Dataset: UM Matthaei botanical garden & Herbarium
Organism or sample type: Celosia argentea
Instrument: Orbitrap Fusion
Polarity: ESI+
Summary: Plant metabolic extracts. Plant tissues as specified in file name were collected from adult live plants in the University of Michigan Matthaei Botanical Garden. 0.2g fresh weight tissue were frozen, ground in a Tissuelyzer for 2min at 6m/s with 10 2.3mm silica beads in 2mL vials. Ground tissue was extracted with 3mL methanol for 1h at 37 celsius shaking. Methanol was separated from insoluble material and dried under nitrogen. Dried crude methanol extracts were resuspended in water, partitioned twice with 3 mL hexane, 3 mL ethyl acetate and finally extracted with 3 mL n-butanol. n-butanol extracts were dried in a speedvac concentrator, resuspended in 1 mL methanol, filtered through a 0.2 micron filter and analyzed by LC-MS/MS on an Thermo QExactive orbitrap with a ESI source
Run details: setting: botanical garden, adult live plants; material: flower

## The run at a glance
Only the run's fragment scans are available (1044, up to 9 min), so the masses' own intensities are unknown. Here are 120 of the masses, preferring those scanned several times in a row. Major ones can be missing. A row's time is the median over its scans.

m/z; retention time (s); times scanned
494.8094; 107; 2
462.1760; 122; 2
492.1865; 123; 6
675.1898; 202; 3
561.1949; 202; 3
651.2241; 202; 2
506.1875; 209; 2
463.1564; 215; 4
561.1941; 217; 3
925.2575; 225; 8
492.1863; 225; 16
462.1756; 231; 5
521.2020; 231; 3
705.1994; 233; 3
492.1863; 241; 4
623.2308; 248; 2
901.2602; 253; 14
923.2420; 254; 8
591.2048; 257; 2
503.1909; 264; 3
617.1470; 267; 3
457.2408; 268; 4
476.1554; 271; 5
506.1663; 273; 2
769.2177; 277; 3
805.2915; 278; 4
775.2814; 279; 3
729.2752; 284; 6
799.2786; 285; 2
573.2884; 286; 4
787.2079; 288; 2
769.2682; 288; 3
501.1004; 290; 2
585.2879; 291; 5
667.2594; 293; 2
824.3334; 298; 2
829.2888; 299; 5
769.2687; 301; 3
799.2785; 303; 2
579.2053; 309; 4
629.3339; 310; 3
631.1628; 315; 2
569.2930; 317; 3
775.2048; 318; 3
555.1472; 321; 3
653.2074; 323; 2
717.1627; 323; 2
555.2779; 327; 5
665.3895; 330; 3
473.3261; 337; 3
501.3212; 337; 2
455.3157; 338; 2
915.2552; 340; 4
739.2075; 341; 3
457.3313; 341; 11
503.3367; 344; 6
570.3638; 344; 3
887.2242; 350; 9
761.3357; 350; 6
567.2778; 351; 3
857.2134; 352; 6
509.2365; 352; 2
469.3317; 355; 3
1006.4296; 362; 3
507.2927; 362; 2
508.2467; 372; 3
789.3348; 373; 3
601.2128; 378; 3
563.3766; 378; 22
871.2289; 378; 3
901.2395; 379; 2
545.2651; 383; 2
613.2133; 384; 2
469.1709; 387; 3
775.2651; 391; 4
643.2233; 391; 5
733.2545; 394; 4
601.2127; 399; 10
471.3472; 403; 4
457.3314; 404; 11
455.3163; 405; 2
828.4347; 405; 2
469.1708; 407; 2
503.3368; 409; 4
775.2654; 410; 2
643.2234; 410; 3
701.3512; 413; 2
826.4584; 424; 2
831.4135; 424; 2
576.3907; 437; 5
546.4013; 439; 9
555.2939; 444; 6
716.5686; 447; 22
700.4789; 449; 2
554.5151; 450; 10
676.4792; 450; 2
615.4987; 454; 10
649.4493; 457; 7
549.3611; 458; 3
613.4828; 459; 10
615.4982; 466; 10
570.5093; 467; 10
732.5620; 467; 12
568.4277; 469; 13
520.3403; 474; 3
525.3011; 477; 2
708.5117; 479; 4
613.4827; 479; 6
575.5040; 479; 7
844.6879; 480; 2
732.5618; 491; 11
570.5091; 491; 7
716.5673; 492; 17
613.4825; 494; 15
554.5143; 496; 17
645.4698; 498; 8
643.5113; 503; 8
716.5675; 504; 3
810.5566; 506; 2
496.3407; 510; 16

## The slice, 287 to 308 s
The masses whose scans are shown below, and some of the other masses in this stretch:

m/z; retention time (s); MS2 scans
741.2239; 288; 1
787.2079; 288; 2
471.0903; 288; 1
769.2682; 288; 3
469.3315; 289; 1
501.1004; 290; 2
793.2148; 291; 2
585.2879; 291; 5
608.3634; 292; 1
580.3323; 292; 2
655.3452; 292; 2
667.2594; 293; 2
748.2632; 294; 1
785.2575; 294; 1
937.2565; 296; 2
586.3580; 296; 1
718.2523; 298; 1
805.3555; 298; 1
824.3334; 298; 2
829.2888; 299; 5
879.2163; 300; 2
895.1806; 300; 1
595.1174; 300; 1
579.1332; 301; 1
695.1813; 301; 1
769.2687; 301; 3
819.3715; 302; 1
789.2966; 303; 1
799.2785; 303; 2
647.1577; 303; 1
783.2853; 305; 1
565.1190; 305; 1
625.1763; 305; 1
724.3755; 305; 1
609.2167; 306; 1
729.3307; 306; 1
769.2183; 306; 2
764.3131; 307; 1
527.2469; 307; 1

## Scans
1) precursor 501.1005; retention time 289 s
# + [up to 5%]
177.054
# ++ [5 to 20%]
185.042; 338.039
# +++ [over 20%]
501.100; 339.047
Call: [M+Na]+ of C22H22O12; a weak lead is Isorhamnetin-3-O-glucoside, COc1cc(-c2oc3cc(O)cc(O)c3c(=O)c2OC2OC(CO)C(O)C(O)C2O)ccc1O or something close to it. Confidence 0.65. Class: Flavonoids.
Peak formulas, by exact mass: 177.054 = C10H9O3+; 185.042 = C6H10NaO5+; 338.039 = C16H11NaO7+•; 339.047 = C16H12NaO7+; 501.100 = precursor

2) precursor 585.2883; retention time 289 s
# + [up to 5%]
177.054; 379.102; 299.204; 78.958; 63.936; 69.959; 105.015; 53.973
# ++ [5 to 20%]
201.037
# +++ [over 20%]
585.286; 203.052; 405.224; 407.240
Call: Likely formula C27H46O12 ([M+Na]+, ion C27H46NaO12+). Confidence 0.99. Class: Prenol lipids.
Peak formulas, by exact mass: 177.054 = C10H9O3+; 201.037 = C6H10NaO6+; 203.052 = C6H12NaO6+; 405.224 = C21H34NaO6+; 407.240 = C21H36NaO6+; 585.286 = precursor

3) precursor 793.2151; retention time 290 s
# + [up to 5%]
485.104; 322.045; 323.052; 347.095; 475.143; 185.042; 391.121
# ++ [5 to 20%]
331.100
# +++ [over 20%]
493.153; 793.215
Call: Likely formula C34H42O20 ([M+Na]+, ion C34H42NaO20+). Confidence 0.98. Class: Flavonoids.
Peak formulas, by exact mass: 331.100 = C12H20NaO9+; 493.153 = C18H30NaO14+; 793.215 = precursor

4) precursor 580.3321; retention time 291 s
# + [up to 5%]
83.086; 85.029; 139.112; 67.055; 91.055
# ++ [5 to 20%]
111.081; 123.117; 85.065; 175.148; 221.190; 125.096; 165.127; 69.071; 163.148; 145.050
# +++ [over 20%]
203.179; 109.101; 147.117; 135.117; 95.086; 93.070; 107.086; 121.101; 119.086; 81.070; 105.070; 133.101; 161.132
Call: Comes out with scan 2, and together they fit one molecule, C27H46O12, as [M+Na]+ there and [M+NH4]+ here. The ion is then C27H50NO12+.
Peak formulas, by exact mass: 67.055 = C5H7+; 69.071 = C5H9+; 81.070 = C6H9+; 83.086 = C6H11+; 85.029 = C4H5O2+; 85.065 = C5H9O+; 93.070 = C7H9+; 95.086 = C7H11+; 105.070 = C8H9+; 107.086 = C8H11+; 109.101 = C8H13+; 111.081 = C7H11O+; 119.086 = C9H11+; 121.101 = C9H13+; 123.117 = C9H15+; 125.096 = C8H13O+; 133.101 = C10H13+; 135.117 = C10H15+; 139.112 = C9H15O+; 145.050 = C6H9O4+; 147.117 = C11H15+; 161.132 = C12H17+; 163.148 = C12H19+; 165.127 = C11H17O+; 175.148 = C13H19+; 203.179 = C15H23+; 221.190 = C15H25O+

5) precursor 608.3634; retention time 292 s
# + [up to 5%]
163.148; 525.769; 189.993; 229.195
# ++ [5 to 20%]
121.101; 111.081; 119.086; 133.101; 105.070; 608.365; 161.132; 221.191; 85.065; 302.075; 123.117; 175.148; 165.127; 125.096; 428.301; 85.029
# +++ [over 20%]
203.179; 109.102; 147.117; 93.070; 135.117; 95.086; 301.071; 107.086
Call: Tentative composition C29H54NO12+. This scan alone may not settle the call. Confidence 0.81.
Peak formulas, by exact mass: 85.029 = C4H5O2+; 85.065 = C5H9O+; 93.070 = C7H9+; 95.086 = C7H11+; 105.070 = C8H9+; 107.086 = C8H11+; 109.102 = C8H13+; 111.081 = C7H11O+; 119.086 = C9H11+; 121.101 = C9H13+; 123.117 = C9H15+; 125.096 = C8H13O+; 133.101 = C10H13+; 135.117 = C10H15+; 147.117 = C11H15+; 161.132 = C12H17+; 165.127 = C11H17O+; 175.148 = C13H19+; 203.179 = C15H23+; 221.191 = C15H25O+; 301.071 = C16H13O6+; 428.301 = C23H42NO6+; 608.365 = precursor

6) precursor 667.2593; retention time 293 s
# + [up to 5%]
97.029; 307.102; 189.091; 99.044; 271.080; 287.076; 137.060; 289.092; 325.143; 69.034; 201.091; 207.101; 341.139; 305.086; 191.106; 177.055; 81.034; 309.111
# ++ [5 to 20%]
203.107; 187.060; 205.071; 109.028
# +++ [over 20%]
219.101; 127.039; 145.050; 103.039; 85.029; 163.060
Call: The ion is C32H43O15+. Confidence 0.99. Class: Lignan glycosides.
Peak formulas, by exact mass: 85.029 = C4H5O2+; 97.029 = C5H5O2+; 99.044 = C5H7O2+; 103.039 = C4H7O3+; 109.028 = C6H5O2+; 127.039 = C6H7O3+; 145.050 = C6H9O4+; 163.060 = C6H11O5+; 187.060 = C8H11O5+; 189.091 = C12H13O2+; 203.107 = C13H15O2+; 205.071 = C8H13O6+; 219.101 = C13H15O3+; 307.102 = C12H19O9+

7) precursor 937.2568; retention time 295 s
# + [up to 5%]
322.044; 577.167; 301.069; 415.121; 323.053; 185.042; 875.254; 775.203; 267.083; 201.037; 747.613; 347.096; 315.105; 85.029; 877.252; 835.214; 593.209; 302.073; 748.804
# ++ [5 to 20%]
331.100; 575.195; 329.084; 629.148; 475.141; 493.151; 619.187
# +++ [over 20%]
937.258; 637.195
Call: Likely formula C40H50O24 ([M+Na]+, ion C40H50NaO24+). Confidence 0.96. Class: Flavonoids.
Peak formulas, by exact mass: 185.042 = C6H10NaO5+; 301.069 = C14H14NaO6+; 323.053 = C16H12NaO6+; 329.084 = C12H18NaO9+; 331.100 = C12H20NaO9+; 415.121 = C16H24NaO11+; 475.141 = C18H28NaO13+; 493.151 = C27H25O9+; 575.195 = C23H36NaO15+; 577.167 = C29H30NaO11+; 629.148 = C28H30NaO15+; 637.195 = C24H38NaO18+; 775.203 = C34H40NaO19+; 937.258 = precursor

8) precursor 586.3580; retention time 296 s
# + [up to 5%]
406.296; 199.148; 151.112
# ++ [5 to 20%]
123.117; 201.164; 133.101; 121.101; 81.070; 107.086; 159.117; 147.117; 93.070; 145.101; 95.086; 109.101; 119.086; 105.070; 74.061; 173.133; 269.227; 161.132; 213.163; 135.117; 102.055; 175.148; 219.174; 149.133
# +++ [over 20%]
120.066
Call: Likely formula C30H51NO10 ([M+H]+, ion C30H52NO10+). Confidence 0.78.
Peak formulas, by exact mass: 74.061 = C3H8NO+; 81.070 = C6H9+; 93.070 = C7H9+; 95.086 = C7H11+; 102.055 = C4H8NO2+; 105.070 = C8H9+; 107.086 = C8H11+; 109.101 = C8H13+; 119.086 = C9H11+; 120.066 = C4H10NO3+; 121.101 = C9H13+; 123.117 = C9H15+; 133.101 = C10H13+; 135.117 = C10H15+; 145.101 = C11H13+; 147.117 = C11H15+; 149.133 = C11H17+; 151.112 = C10H15O+; 159.117 = C12H15+; 161.132 = C12H17+; 173.133 = C13H17+; 175.148 = C13H19+; 199.148 = C15H19+; 201.164 = C15H21+; 213.163 = C16H21+; 219.174 = C15H23O+; 269.227 = C20H29+; 406.296 = C24H40NO4+

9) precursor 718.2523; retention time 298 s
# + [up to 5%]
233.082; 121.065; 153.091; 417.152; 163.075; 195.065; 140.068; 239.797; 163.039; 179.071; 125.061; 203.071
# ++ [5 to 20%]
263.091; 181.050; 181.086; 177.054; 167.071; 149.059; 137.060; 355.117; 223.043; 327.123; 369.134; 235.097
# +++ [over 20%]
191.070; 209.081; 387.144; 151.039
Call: Fragments with one fitting formula: 167.071 C9H11O3+, 137.060 C8H9O2+. No formula scored well. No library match.

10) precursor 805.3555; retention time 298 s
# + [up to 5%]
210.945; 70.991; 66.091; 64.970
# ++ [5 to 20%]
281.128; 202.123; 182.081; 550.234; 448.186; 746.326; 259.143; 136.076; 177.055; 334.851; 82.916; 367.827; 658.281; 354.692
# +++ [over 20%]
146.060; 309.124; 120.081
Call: Fragments with one fitting formula: 136.076 C8H10NO+, 120.081 C8H10N+. Possible markers: 120.081 (phenylalanine immonium). No formula scored well. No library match.

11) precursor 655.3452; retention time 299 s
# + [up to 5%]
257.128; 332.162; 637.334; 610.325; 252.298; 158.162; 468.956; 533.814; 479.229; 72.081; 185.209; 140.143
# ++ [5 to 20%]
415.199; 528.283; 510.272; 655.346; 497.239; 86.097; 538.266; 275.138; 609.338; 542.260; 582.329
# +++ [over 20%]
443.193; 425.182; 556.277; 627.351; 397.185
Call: Likely formula C33H46N6O8 ([M+H]+, ion C33H47N6O8+). Confidence 0.98. Class: Carboxylic acids and derivatives.
Peak formulas, by exact mass: 86.097 = C5H12N+; 275.138 = C15H19N2O3+; 397.185 = C20H29O8+; 425.182 = C22H25N4O5+; 443.193 = C22H27N4O6+; 497.239 = C26H33N4O6+; 510.272 = C27H36N5O5+; 528.283 = C27H38N5O6+; 538.266 = C28H36N5O6+; 542.260 = C27H36N5O7+; 556.277 = C28H38N5O7+ (C5H9NO lost); 582.329 = C31H44N5O6+ (C2H3NO2 lost); 609.338 = C32H45N6O6+ (CH2O2 lost); 627.351 = C32H47N6O7+ (CO lost); 655.346 = precursor

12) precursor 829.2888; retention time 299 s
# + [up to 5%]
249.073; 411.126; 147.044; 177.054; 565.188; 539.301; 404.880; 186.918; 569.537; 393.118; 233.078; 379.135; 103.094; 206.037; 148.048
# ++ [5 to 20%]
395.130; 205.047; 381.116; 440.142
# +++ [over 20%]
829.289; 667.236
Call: Likely formula C39H50O18 ([M+Na]+, ion C39H50NaO18+). Confidence 0.96. Class: Lignan glycosides.
Ranked candidates for C39H50O18 [M+Na]+: COc1cc(C2OCC3C(c4cc(OC)c(OC(CO)C(O)c5cc(OC)c(OC6OC(CO)C(O)C(O)C6O)c(OC)c5)c(OC)c4)OCC23)cc(OC)c1O (0.29); COc1cc(C(O)C(CO)Oc2c(OC)cc(C3OCC4C(c5cc(OC)c(OC6OC(CO)C(O)C(O)C6O)c(OC)c5)OCC34)cc2OC)cc(OC)c1O (0.07); COc1cc(C2OCC3C(c4cc(OC)c(OC(CO)C(O)c5ccc(OC)c(OC6OC(CO)C(O)C(O)C6O)c5OC)c(OC)c4)OCC23)cc(OC)c1O (in silico) (0.03); none of these (0.61)
Peak formulas, by exact mass: 147.044 = C9H7O2+; 177.054 = C10H9O3+; 205.047 = C9H10NaO4+; 233.078 = C11H14NaO4+; 249.073 = C11H14NaO5+; 381.116 = C16H22NaO9+; 393.118 = C19H21O9+; 395.130 = C17H24NaO9+; 411.126 = C17H24NaO10+; 440.142 = C31H20O3+•; 539.301 = C32H43O7+; 565.188 = C25H34NaO13+; 667.236 = C33H40NaO13+; 829.289 = precursor

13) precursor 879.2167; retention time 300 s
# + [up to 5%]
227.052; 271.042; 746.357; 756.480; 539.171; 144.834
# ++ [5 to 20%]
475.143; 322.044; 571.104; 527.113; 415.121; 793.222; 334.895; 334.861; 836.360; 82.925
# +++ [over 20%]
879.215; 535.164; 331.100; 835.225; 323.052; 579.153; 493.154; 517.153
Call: Likely formula C37H44O23 ([M+Na]+, ion C37H44NaO23+). Confidence 0.91. Class: Flavonoids.
Peak formulas, by exact mass: 271.042 = C9H12NaO8+; 322.044 = C16H11NaO6+•; 323.052 = C16H12NaO6+; 331.100 = C12H20NaO9+; 415.121 = C16H24NaO11+; 517.153 = C20H30NaO14+; 571.104 = C25H24NaO14+; 579.153 = C21H32NaO17+; 835.225 = C36H44NaO21+ (CO2 lost); 879.215 = precursor

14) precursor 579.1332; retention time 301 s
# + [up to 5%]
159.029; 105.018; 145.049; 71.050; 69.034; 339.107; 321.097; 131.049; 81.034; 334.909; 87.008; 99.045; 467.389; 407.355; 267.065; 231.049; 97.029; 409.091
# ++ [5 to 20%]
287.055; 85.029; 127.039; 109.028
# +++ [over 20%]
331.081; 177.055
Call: Likely formula C26H26O15 ([M+H]+, ion C26H27O15+). Confidence 0.95. Class: Flavonoids.
Ranked candidates for C26H26O15 [M+H]+: COc1cc(O)c2c(=O)c(OC3OC(COC(=O)CC(=O)O)C(O)C(O)C3O)c(-c3ccc(O)c(OC)c3)oc2c1 (in silico) (0.12); none of these (0.88)
Peak formulas, by exact mass: 85.029 = C4H5O2+; 109.028 = C6H5O2+; 127.039 = C6H7O3+; 159.029 = C6H7O5+; 177.055 = C10H9O3+; 287.055 = C15H11O6+; 331.081 = C17H15O7+

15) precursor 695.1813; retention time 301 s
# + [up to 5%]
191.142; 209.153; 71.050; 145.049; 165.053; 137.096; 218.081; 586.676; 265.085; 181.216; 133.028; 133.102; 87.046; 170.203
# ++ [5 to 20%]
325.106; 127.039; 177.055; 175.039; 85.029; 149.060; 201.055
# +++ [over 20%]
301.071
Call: Tentative composition C31H35O18+. Confidence 0.81.
Peak formulas, by exact mass: 85.029 = C4H5O2+; 127.039 = C6H7O3+; 149.060 = C9H9O2+; 175.039 = C10H7O3+; 177.055 = C10H9O3+; 201.055 = C12H9O3+; 209.153 = C13H21O2+; 301.071 = C16H13O6+; 325.106 = C19H17O5+

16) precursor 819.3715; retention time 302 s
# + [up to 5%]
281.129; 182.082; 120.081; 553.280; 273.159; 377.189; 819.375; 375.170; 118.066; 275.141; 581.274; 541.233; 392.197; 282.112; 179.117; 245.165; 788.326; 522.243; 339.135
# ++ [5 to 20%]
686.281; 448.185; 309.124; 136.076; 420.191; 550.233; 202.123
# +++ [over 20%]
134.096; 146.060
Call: Fragments with one fitting formula: 136.076 C8H10NO+, 134.096 C9H12N+. No formula scored well. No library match.

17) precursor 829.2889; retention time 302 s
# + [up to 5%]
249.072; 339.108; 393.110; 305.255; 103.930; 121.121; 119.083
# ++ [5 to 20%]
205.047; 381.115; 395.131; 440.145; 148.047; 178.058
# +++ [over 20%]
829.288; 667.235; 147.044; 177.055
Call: Likely formula C39H50O18 ([M+Na]+, ion C39H50NaO18+). Confidence 0.91. Class: Lignan glycosides.
Ranked candidates for C39H50O18 [M+Na]+: COc1cc(C2OCC3C(c4cc(OC)c(OC(CO)C(O)c5cc(OC)c(OC6OC(CO)C(O)C(O)C6O)c(OC)c5)c(OC)c4)OCC23)cc(OC)c1O (0.29); COc1cc(C(O)C(CO)Oc2c(OC)cc(C3OCC4C(c5cc(OC)c(OC6OC(CO)C(O)C(O)C6O)c(OC)c5)OCC34)cc2OC)cc(OC)c1O (0.07); COc1cc(C2OCC3C(c4cc(OC)c(OC(CO)C(O)c5ccc(OC)c(OC6OC(CO)C(O)C(O)C6O)c5OC)c(OC)c4)OCC23)cc(OC)c1O (in silico) (0.03); none of these (0.61)
Peak formulas, by exact mass: 147.044 = C9H7O2+; 177.055 = C10H9O3+; 205.047 = C9H10NaO4+; 339.108 = C16H19O8+; 381.115 = C16H22NaO9+; 393.110 = C24H18NaO4+; 395.131 = C17H24NaO9+; 440.145 = C22H25NaO8+•; 667.235 = C33H40NaO13+; 829.288 = precursor

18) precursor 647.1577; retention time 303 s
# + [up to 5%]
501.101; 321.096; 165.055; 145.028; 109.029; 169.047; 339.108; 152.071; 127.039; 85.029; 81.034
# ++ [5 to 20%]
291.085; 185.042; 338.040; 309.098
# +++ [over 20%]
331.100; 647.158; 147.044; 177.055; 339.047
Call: [M+Na]+ of C28H32O16; a weak lead is COc1c(-c2ccc(O)c(O)c2)oc2cc(OC3OC(COC4OC(C)C(O)C(O)C4O)C(O)C(O)C3O)cc(O)c2c1=O or something close to it. Confidence 0.52. Class: Flavonoids.
Peak formulas, by exact mass: 147.044 = C9H7O2+; 177.055 = C10H9O3+; 185.042 = C6H10NaO5+; 309.098 = C15H17O7+; 321.096 = C16H17O7+; 331.100 = C12H20NaO9+; 339.047 = C16H12NaO7+; 501.101 = C22H22NaO12+; 647.158 = precursor

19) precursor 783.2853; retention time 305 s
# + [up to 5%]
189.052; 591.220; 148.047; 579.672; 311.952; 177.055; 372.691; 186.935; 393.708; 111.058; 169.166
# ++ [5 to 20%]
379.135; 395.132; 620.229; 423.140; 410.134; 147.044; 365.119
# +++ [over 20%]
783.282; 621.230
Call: Likely formula C38H48O16 ([M+Na]+, ion C38H48NaO16+). Confidence 0.93.
Ranked candidates for C38H48O16 [M+Na]+: COc1cc(C2OCC3C(c4cc(OC)c(OC(C)C(O)c5cc(OC)c(OC6OC(CO)C(O)C(O)C6O)c(OC)c5)c(OC)c4)OCC23)ccc1O (in silico) (0.06); COc1cc(C2OCC3C(c4cc(OC)c(OC(CO)C(OC)c5ccc(OC6OC(CO)C(O)C(O)C6O)c(OC)c5)c(OC)c4)OCC23)ccc1O (in silico) (0.06); COc1cc(C(OC)C(CO)Oc2c(OC)cc(C3Oc4c(OC)cc(C=CCO)cc4C3CO)cc2OC)ccc1OC1OC(CO)C(O)C(O)C1O (in silico) (0.04); none of these (0.84)
Peak formulas, by exact mass: 147.044 = C9H7O2+; 189.052 = C9H10NaO3+; 379.135 = C17H24NaO8+; 395.132 = C17H24NaO9+; 591.220 = C31H36NaO10+; 620.229 = C25H41NaO16+•; 621.230 = C32H38NaO11+; 783.282 = precursor

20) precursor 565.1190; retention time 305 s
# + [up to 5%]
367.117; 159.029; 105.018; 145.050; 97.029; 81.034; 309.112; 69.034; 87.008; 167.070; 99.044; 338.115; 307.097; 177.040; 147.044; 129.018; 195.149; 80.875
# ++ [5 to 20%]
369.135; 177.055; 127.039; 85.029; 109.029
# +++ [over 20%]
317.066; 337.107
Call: [M+H]+ of C25H24O15; probably Isorhamnetin 3-(6''-malonylglucoside), COc1cc(-c2oc3cc(O)cc(O)c3c(=O)c2OC2OC(COC(=O)CC(=O)O)C(O)C(O)C2O)ccc1O or a near isomer. Confidence 0.87. Class: Flavonoids.
Ranked candidates for C25H24O15 [M+H]+: Isorhamnetin 3-(6''-malonylglucoside), COc1cc(-c2oc3cc(O)cc(O)c3c(=O)c2OC2OC(COC(=O)CC(=O)O)C(O)C(O)C2O)ccc1O (0.35); none of these (0.65)
Peak formulas, by exact mass: 85.029 = C4H5O2+; 109.029 = C6H5O2+; 127.039 = C6H7O3+; 159.029 = C6H7O5+; 177.055 = C10H9O3+; 317.066 = C16H13O7+; 337.107 = C20H17O5+; 367.117 = C21H19O6+; 369.135 = C21H21O6+

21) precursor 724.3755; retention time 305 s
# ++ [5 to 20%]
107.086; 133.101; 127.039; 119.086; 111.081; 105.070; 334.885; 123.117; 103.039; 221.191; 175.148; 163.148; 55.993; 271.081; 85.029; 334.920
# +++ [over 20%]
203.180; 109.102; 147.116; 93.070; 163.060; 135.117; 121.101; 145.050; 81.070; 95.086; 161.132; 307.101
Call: Likely formula C33H54O16 ([M+NH4]+, ion C33H58NO16+). Confidence 0.95. Class: Saccharolipids.
Peak formulas, by exact mass: 81.070 = C6H9+; 85.029 = C4H5O2+; 93.070 = C7H9+; 95.086 = C7H11+; 103.039 = C4H7O3+; 105.070 = C8H9+; 107.086 = C8H11+; 109.102 = C8H13+; 111.081 = C7H11O+; 119.086 = C9H11+; 121.101 = C9H13+; 123.117 = C9H15+; 127.039 = C6H7O3+; 133.101 = C10H13+; 135.117 = C10H15+; 145.050 = C6H9O4+; 147.116 = C11H15+; 161.132 = C12H17+; 163.060 = C6H11O5+; 163.148 = C12H19+; 175.148 = C13H19+; 203.180 = C15H23+; 221.191 = C15H25O+; 271.081 = C12H15O7+

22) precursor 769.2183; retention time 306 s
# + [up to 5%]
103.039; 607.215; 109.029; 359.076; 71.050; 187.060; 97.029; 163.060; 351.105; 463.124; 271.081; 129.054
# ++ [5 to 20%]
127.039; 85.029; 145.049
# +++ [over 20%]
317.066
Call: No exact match. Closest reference: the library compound, COc1cc(O)c2c(=O)c(OC3OC(COC(=O)CC(C)(O)CC(=O)O)C(OC4OC(C)C(O)C(O)C4O)C(O)C3O)c(-c3ccc(O)cc3)oc2c1 ([M+H]+ 753.2237), shifted by +15.9949 (+O). Formula C34H40O20, [M+H]+. Reads as an extra oxygen (hydroxylated or oxidized form). The formula is firmer than the structure.
Peak formulas, by exact mass: 71.050 = C4H7O+; 85.029 = C4H5O2+; 97.029 = C5H5O2+; 103.039 = C4H7O3+; 109.029 = C6H5O2+; 127.039 = C6H7O3+; 129.054 = C6H9O3+; 145.049 = C6H9O4+; 163.060 = C6H11O5+; 187.060 = C8H11O5+; 271.081 = C12H15O7+; 317.066 = C16H13O7+; 359.076 = C18H15O8+

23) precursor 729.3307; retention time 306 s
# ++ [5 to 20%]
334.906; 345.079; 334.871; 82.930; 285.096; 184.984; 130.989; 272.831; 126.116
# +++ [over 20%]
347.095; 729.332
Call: Elutes with scan 21, and together they fit one molecule, C33H54O16, as [M+NH4]+ there and [M+Na]+ here. So this ion is probably C33H54NaO16+.
Peak formulas, by exact mass: 345.079 = C12H18NaO10+; 347.095 = C12H20NaO10+; 729.332 = precursor

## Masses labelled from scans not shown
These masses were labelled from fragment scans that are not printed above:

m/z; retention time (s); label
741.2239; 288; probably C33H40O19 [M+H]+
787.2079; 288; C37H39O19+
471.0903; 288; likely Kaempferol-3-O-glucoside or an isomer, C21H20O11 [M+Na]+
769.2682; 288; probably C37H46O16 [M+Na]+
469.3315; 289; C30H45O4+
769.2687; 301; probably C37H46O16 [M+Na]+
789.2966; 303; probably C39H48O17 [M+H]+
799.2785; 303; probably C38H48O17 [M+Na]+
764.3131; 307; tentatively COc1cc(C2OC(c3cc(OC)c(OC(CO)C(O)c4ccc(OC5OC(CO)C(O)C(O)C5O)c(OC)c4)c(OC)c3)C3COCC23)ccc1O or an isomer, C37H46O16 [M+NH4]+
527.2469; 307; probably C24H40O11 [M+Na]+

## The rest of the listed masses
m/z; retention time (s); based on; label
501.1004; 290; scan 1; tentatively Isorhamnetin-3-O-glucoside or an isomer, C22H22O12 [M+Na]+
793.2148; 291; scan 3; probably C34H42O20 [M+Na]+
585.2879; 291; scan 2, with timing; probably [M+Na]+ of the molecule that gives 580.3323 (C27H46O12)
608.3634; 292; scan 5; tentatively C29H54NO12+
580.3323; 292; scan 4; probably C27H46O12 [M+NH4]+
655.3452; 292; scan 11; probably C33H46N6O8 [M+H]+
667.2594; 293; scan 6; C32H43O15+
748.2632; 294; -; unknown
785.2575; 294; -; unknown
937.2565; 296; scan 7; probably C40H50O24 [M+Na]+
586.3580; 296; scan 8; probably C30H51NO10 [M+H]+
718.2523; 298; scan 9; unknown
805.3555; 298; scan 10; unknown
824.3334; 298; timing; probably [M+NH4]+ of the molecule that gives 829.2888 (C39H50O18)
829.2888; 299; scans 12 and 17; probably C39H50O18 [M+Na]+
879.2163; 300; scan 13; probably C37H44O23 [M+Na]+
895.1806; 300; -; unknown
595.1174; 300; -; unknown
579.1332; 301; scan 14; probably C26H26O15 [M+H]+
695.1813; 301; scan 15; tentatively C31H35O18+
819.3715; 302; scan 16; unknown
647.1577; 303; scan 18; tentatively COc1c(-c2ccc(O)c(O)c2)oc2cc(OC3OC(COC4OC(C)C(O)C(O)C4O)C(O)C(O)C3O)cc(O)c2c1=O or an isomer, C28H32O16 [M+Na]+
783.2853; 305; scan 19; probably C38H48O16 [M+Na]+
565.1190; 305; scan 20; likely Isorhamnetin 3-(6''-malonylglucoside) or an isomer, C25H24O15 [M+H]+
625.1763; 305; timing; probably [M+H]+ of the molecule that gives 647.1577 (C28H32O16)
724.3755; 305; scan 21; probably C33H54O16 [M+NH4]+
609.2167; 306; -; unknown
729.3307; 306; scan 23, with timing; probably [M+Na]+ of the molecule that gives 724.3755 (C33H54O16)
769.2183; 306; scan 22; probably C34H40O20 [M+H]+

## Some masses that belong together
- At 292 s, 2 masses probably come from one molecule, C27H46O12: 580.3323 [M+NH4]+ and 585.2879 [M+Na]+.
- At 299 s, 2 masses probably come from one molecule, C39H50O18: 829.2888 [M+Na]+ and 824.3334 [M+NH4]+.
- At 303 s, 2 masses probably come from one molecule, tentatively COc1c(-c2ccc(O)c(O)c2)oc2cc(OC3OC(COC4OC(C)C(O)C(O)C4O)C(O)C(O)C3O)cc(O)c2c1=O or an isomer (C28H32O16): 647.1577 [M+Na]+ and 625.1763 [M+H]+.
- At 305 s, 2 masses probably come from one molecule, C33H54O16: 724.3755 [M+NH4]+ and 729.3307 [M+Na]+.